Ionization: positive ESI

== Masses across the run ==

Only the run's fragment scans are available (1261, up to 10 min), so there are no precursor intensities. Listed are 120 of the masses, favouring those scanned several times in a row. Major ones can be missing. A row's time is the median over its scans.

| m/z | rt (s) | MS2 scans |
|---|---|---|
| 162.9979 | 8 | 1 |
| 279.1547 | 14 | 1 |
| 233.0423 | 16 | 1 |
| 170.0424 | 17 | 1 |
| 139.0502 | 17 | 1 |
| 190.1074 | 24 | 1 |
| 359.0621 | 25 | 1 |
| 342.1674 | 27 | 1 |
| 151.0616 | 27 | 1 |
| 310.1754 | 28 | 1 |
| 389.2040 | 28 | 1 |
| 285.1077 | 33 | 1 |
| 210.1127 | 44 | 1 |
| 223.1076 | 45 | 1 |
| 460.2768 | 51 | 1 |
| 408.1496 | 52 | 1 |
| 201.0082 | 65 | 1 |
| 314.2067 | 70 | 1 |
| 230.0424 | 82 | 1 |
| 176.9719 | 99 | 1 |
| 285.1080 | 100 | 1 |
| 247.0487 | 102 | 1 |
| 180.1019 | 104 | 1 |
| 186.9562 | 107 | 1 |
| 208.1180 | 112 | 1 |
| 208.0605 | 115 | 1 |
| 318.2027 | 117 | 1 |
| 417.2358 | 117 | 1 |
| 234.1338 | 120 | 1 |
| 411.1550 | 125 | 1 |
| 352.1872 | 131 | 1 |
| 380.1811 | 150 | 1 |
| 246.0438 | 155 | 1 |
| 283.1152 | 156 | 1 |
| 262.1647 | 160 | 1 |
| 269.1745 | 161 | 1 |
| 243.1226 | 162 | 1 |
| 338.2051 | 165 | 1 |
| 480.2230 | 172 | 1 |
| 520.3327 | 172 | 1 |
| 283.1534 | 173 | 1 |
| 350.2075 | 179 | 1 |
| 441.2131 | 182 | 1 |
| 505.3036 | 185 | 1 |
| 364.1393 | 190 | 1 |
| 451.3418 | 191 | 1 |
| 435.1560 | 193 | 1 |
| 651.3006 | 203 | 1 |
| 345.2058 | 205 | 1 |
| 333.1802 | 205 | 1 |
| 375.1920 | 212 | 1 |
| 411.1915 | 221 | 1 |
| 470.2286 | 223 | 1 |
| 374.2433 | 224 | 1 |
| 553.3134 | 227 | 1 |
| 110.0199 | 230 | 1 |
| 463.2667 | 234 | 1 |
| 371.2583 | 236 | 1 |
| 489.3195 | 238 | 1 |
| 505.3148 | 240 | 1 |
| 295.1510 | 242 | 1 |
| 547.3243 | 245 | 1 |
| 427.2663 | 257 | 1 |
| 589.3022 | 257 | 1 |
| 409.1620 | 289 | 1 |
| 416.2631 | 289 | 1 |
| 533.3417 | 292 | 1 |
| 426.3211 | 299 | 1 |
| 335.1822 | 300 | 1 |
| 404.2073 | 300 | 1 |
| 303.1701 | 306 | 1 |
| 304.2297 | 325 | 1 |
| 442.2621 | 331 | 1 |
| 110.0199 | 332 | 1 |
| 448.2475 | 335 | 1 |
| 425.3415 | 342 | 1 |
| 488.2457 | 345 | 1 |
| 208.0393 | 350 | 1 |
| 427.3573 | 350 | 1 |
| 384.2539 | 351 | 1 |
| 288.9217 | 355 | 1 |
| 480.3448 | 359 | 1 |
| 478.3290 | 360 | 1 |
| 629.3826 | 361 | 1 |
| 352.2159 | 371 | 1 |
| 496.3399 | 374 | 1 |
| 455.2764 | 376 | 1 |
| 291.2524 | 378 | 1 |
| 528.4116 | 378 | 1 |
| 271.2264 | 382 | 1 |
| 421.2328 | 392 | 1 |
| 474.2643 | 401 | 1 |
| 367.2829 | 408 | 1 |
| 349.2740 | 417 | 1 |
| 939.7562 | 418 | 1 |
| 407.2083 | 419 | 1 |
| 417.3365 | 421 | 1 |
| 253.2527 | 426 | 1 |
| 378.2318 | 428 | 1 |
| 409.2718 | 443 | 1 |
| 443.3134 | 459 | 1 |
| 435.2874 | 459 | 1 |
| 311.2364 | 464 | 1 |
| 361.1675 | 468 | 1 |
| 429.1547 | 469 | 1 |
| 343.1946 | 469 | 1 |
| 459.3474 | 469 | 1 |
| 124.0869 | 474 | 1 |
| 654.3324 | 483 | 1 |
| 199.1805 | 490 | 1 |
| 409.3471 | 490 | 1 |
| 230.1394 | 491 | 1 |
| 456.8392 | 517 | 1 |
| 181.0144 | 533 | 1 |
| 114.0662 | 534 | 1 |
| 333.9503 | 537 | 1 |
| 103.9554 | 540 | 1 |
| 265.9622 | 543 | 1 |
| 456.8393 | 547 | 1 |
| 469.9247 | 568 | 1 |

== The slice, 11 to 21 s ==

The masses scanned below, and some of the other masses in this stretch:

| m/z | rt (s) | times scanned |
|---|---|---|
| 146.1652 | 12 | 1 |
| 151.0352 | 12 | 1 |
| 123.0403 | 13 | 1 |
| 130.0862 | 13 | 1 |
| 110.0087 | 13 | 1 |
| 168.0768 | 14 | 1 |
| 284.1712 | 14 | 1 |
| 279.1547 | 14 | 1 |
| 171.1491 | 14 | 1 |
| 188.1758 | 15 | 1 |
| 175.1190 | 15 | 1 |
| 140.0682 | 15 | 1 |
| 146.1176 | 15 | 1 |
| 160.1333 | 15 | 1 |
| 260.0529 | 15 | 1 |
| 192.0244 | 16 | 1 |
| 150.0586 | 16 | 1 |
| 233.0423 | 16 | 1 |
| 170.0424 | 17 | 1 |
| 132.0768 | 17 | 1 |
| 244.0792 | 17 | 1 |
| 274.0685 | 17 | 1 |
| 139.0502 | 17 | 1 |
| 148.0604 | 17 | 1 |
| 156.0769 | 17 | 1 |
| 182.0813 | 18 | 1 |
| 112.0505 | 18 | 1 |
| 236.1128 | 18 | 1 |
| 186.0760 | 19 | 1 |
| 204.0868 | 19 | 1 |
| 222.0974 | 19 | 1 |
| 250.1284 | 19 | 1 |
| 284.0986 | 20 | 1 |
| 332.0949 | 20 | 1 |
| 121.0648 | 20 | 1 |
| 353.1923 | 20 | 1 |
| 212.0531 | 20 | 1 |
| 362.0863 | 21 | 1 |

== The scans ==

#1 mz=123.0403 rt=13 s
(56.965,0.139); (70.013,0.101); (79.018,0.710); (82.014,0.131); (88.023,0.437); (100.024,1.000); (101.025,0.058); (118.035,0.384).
Reads as magnesium adduct ion (MgC4H7N2O+). This scan alone may not settle the call. Confidence 0.85.

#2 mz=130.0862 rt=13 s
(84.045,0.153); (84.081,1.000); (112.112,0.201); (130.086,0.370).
Neutral losses: CH2O2 to 84.081, C2H6O to 84.045. [M+H]+ of C6H11NO2; best candidate, uncertain: Pipecolic acid, O=C(O)C1CCCCN1. Confidence 0.61. Class: Carboxylic acids and derivatives.
Structure candidates for C6H11NO2 [M+H]+, most likely first: 0.61 Pipecolic acid, O=C(O)C1CCCCN1; 0.39 something else

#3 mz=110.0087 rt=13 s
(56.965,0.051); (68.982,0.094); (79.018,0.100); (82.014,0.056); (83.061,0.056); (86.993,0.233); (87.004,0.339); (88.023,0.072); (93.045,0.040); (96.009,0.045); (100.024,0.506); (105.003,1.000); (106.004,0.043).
Reads as magnesium adduct ion (MgC3H4NO2+). Confidence 0.88.

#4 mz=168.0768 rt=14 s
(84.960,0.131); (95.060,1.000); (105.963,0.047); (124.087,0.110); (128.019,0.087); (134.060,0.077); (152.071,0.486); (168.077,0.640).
Neutral losses: CO2 to 124.087. Likely Spinacine, O=C(O)C1Cc2[nH]cnc2CN1 (C7H9N3O2, [M+H]+). Confidence 0.86. Class: Carboxylic acids and derivatives.
Structure candidates for C7H9N3O2 [M+H]+, most likely first: 0.86 Spinacine, O=C(O)C1Cc2[nH]cnc2CN1; 0.14 something else

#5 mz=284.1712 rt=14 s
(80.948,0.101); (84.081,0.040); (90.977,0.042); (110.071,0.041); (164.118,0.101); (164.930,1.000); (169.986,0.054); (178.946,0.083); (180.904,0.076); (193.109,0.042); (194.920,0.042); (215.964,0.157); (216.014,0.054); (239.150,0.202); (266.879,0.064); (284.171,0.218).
Neutral losses: CH3NO to 239.150. Tentative composition C12H22N5O3+. The call may need more than this one scan. Some main peaks are unassigned, so the spectrum may be mixed.

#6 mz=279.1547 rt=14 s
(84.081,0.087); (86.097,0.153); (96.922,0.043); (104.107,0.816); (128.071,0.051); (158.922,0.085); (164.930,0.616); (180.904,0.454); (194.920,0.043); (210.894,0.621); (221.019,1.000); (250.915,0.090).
Tentative composition C11H23N2O6+. This scan alone may not settle the call. Some main peaks are unassigned, so the spectrum may be mixed.

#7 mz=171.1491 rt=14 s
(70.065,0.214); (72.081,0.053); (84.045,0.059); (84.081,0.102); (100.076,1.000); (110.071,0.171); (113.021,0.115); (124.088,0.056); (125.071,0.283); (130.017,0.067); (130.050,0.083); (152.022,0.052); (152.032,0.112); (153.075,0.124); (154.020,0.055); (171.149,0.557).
C9H19N2O+; most likely C9H18N2O as [M+H]+. No structure assigned. This scan alone may not settle the call. Confidence 0.75.

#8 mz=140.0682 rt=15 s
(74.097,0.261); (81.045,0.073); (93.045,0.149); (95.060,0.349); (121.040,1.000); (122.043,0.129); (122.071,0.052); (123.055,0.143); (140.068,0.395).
By mass alone: 95.060 C5H7N2+, 93.045 C5H5N2+, 81.045 C4H5N2+.

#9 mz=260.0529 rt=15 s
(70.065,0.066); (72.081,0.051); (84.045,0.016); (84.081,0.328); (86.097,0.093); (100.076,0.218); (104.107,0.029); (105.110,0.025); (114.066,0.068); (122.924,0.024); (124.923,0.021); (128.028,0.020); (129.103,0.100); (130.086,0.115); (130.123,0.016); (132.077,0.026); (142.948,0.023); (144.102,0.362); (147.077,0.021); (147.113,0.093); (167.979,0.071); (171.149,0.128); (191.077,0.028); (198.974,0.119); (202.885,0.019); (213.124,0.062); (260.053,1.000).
Tentative composition C8H15KNO6+. This ion alone may not settle the call. Confidence 0.62.

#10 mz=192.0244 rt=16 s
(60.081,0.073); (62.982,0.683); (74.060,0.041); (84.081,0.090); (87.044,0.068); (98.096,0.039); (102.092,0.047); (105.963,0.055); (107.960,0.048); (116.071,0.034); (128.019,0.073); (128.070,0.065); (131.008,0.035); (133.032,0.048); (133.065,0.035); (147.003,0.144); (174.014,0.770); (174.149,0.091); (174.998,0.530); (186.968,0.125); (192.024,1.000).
Neutral losses: NH3 to 174.998, H2O to 174.014, CH3NO to 147.003, C5H7NO3 to 62.982.

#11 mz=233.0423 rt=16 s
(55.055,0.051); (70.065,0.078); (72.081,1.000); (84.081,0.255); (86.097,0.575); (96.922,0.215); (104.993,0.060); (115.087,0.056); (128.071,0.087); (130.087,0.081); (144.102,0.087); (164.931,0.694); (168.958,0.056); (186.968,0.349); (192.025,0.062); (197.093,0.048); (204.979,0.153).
By mass alone: 128.071 C6H10NO2+, 84.081 C5H10N+, 72.081 C4H10N+, 70.065 C4H8N+, 55.055 C4H7+. Commonly read as 84.081 (lysine or pipecolate immonium), though other structures fit.

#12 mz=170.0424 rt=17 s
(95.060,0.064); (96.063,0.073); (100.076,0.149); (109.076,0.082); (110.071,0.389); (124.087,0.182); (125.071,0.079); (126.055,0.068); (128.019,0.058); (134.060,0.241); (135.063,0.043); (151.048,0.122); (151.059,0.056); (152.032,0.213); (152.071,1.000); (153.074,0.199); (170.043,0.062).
Neutral losses: H2O to 152.032. The ion is C5H9NNaO4+. Some main peaks are unassigned, so the spectrum may be mixed.

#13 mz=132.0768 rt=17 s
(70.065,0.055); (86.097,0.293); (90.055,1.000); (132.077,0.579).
Likely Creatine, CN(CC(=O)O)C(=N)N (C4H9N3O2, [M+H]+). Confidence 0.89. Class: Carboxylic acids and derivatives.
Structure candidates for C4H9N3O2 [M+H]+, most likely first: 0.89 Creatine, CN(CC(=O)O)C(=N)N; 0.11 something else

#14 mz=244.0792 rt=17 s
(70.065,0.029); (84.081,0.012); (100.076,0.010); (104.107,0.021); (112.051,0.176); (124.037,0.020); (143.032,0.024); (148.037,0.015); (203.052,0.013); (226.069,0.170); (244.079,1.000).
Neutral losses: H2O to 226.069. The ion is C8H15NNaO6+. Confidence 1.00. Class: Organooxygen compounds.

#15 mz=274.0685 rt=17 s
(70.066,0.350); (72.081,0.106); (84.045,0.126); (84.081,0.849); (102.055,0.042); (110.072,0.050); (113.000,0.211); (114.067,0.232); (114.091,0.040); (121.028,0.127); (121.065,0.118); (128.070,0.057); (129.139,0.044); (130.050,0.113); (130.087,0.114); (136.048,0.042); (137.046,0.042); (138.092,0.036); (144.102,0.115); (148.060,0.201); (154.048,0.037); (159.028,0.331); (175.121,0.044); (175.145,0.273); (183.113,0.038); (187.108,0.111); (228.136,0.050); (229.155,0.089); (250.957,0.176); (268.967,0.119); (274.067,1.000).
By mass alone: 130.087 C6H12NO2+, 121.065 C8H9O+, 84.081 C5H10N+, 84.045 C4H6NO+, 70.066 C4H8N+. Commonly read as 84.081 (lysine or pipecolate immonium), 70.066 (proline immonium), though other structures fit.

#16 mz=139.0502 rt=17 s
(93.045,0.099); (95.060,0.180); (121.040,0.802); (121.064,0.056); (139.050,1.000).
C6H6N2O2, seen as [M+H]+. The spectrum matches Urocanic acid, O=C(O)C=Cc1c[nH]cn1 (MSI level 2). Regioisomers cannot be ruled out by MS2. Belongs to Organoheterocyclic compounds / Azoles.

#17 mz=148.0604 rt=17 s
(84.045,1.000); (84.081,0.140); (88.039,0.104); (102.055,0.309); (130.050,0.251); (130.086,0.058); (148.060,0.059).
C5H9NO4, seen as [M+H]+. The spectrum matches glutamic acid, C(CC(=O)O)C(N)C(=O)O (MSI level 2). Isomers are not excluded. Belongs to Organic acids and derivatives / Carboxylic acids and derivatives.

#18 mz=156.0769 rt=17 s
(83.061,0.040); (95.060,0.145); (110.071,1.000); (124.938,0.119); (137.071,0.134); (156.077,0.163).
Neutral losses: CH2O2 to 110.071. Likely histidine, NC(Cc1c[nH]cn1)C(=O)O (C6H9N3O2, [M+H]+). Confidence 0.83. Class: Carboxylic acids and derivatives.
Structure candidates for C6H9N3O2 [M+H]+, most likely first: 0.83 histidine, NC(Cc1c[nH]cn1)C(=O)O; 0.17 something else

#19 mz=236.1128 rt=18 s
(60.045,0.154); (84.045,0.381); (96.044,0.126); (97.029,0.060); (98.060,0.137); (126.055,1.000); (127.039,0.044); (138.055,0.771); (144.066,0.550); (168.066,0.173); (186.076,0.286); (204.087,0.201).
Neutral losses: CH4O to 204.087. Likely Methyl 2-acetamido-2-deoxy-glucopyranoside, COC1OC(CO)C(O)C(O)C1NC(C)=O or a close isomer (C9H17NO6, [M+H]+). Confidence 0.84. Class: Organooxygen compounds.
Structure candidates for C9H17NO6 [M+H]+, most likely first: 0.30 Methyl 2-acetamido-2-deoxy-glucopyranoside, COC1OC(CO)C(O)C(O)C1NC(C)=O; 0.04 COC1OC(CO)C(O)C(NC(C)=O)C1O; 0.03 COC1OC(C(O)CO)C(O)C1NC(C)=O; 0.63 something else

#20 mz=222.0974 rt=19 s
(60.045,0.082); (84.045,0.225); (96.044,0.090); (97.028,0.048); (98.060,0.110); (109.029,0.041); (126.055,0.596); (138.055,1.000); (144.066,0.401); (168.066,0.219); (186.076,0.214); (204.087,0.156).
[M+H]+ of N-acetylglucosamine (C8H15NO6); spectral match. C1(NC(C)=O)C(O)OC(CO)C(O)C1O The spectrum does not separate it from N-Acetyl-D-Mannosamine (CC(O)=NC(C=O)C(O)C(O)C(O)CO). Belongs to Organooxygen compounds.

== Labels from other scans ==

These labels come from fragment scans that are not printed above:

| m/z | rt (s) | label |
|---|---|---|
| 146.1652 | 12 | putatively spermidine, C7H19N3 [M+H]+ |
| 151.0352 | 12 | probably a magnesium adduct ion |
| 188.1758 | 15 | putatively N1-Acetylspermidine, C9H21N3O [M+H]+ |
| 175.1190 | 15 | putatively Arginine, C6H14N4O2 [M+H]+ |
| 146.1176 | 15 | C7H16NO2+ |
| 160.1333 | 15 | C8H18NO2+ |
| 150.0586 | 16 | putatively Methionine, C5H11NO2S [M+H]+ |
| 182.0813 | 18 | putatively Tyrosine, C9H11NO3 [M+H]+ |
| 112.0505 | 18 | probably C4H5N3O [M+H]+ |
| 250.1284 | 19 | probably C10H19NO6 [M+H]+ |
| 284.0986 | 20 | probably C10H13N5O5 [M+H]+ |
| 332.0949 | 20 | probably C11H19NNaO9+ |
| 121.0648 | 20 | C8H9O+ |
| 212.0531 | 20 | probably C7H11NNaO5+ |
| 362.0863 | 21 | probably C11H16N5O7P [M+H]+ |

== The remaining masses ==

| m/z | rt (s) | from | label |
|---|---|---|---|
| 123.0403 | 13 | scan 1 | probably a magnesium adduct ion |
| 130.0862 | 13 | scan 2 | tentatively Pipecolic acid, C6H11NO2 [M+H]+ |
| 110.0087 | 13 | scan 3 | probably a magnesium adduct ion |
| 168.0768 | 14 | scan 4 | likely Spinacine, C7H9N3O2 [M+H]+ |
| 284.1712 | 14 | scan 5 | tentatively C12H22N5O3+ (the spectrum may be mixed) |
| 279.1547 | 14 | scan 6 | tentatively C11H23N2O6+ (the spectrum may be mixed) |
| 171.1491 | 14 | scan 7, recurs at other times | probably C9H18N2O [M+H]+ (perhaps background, or a peak's tail) |
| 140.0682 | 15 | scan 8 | unknown |
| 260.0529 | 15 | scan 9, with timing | probably [M+K]+ of the molecule that gives 222.0974 (putatively N-acetylglucosamine or an isomer) |
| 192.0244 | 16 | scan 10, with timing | probably [M+2Na-H]+ of the molecule that gives 148.0604 (putatively glutamic acid) |
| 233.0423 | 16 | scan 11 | unknown |
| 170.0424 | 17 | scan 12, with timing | probably [M+Na]+ of the molecule that gives 148.0604 (putatively glutamic acid) |
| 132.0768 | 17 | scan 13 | likely Creatine, C4H9N3O2 [M+H]+ |
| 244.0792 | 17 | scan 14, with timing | probably [M+Na]+ of the molecule that gives 222.0974 (putatively N-acetylglucosamine or an isomer) |
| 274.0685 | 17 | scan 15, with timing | probably [M+K]+ of the molecule that gives 236.1128 (likely Methyl 2-acetamido-2-deoxy-glucopyranoside or an isomer) |
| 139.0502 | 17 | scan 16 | putatively Urocanic acid, C6H6N2O2 [M+H]+ |
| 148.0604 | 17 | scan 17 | putatively glutamic acid, C5H9NO4 [M+H]+ |
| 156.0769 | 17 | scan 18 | likely histidine, C6H9N3O2 [M+H]+ |
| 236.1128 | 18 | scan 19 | likely Methyl 2-acetamido-2-deoxy-glucopyranoside or an isomer, C9H17NO6 [M+H]+ |
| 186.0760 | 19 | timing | probably [M+H-2H2O]+ of the molecule that gives 222.0974 (putatively N-acetylglucosamine or an isomer) |
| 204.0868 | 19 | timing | probably [M+H-H2O]+ of the molecule that gives 222.0974 (putatively N-acetylglucosamine or an isomer) |
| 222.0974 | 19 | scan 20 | putatively N-acetylglucosamine or an isomer, C8H15NO6 [M+H]+ |
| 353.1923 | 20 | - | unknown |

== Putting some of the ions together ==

- At 17 s, 3 masses probably come from one molecule, putatively glutamic acid (C5H9NO4): 148.0604 [M+H]+, 170.0424 [M+Na]+ and 192.0244 [M+2Na-H]+.
- At 18 s, 2 masses probably come from one molecule, likely Methyl 2-acetamido-2-deoxy-glucopyranoside or an isomer (C9H17NO6): 236.1128 [M+H]+ and 274.0685 [M+K]+.
- At 19 s, 5 masses probably come from one molecule, putatively N-acetylglucosamine or an isomer (C8H15NO6): 222.0974 [M+H]+, 244.0792 [M+Na]+, 260.0529 [M+K]+, 204.0868 [M+H-H2O]+ and 186.0760 [M+H-2H2O]+.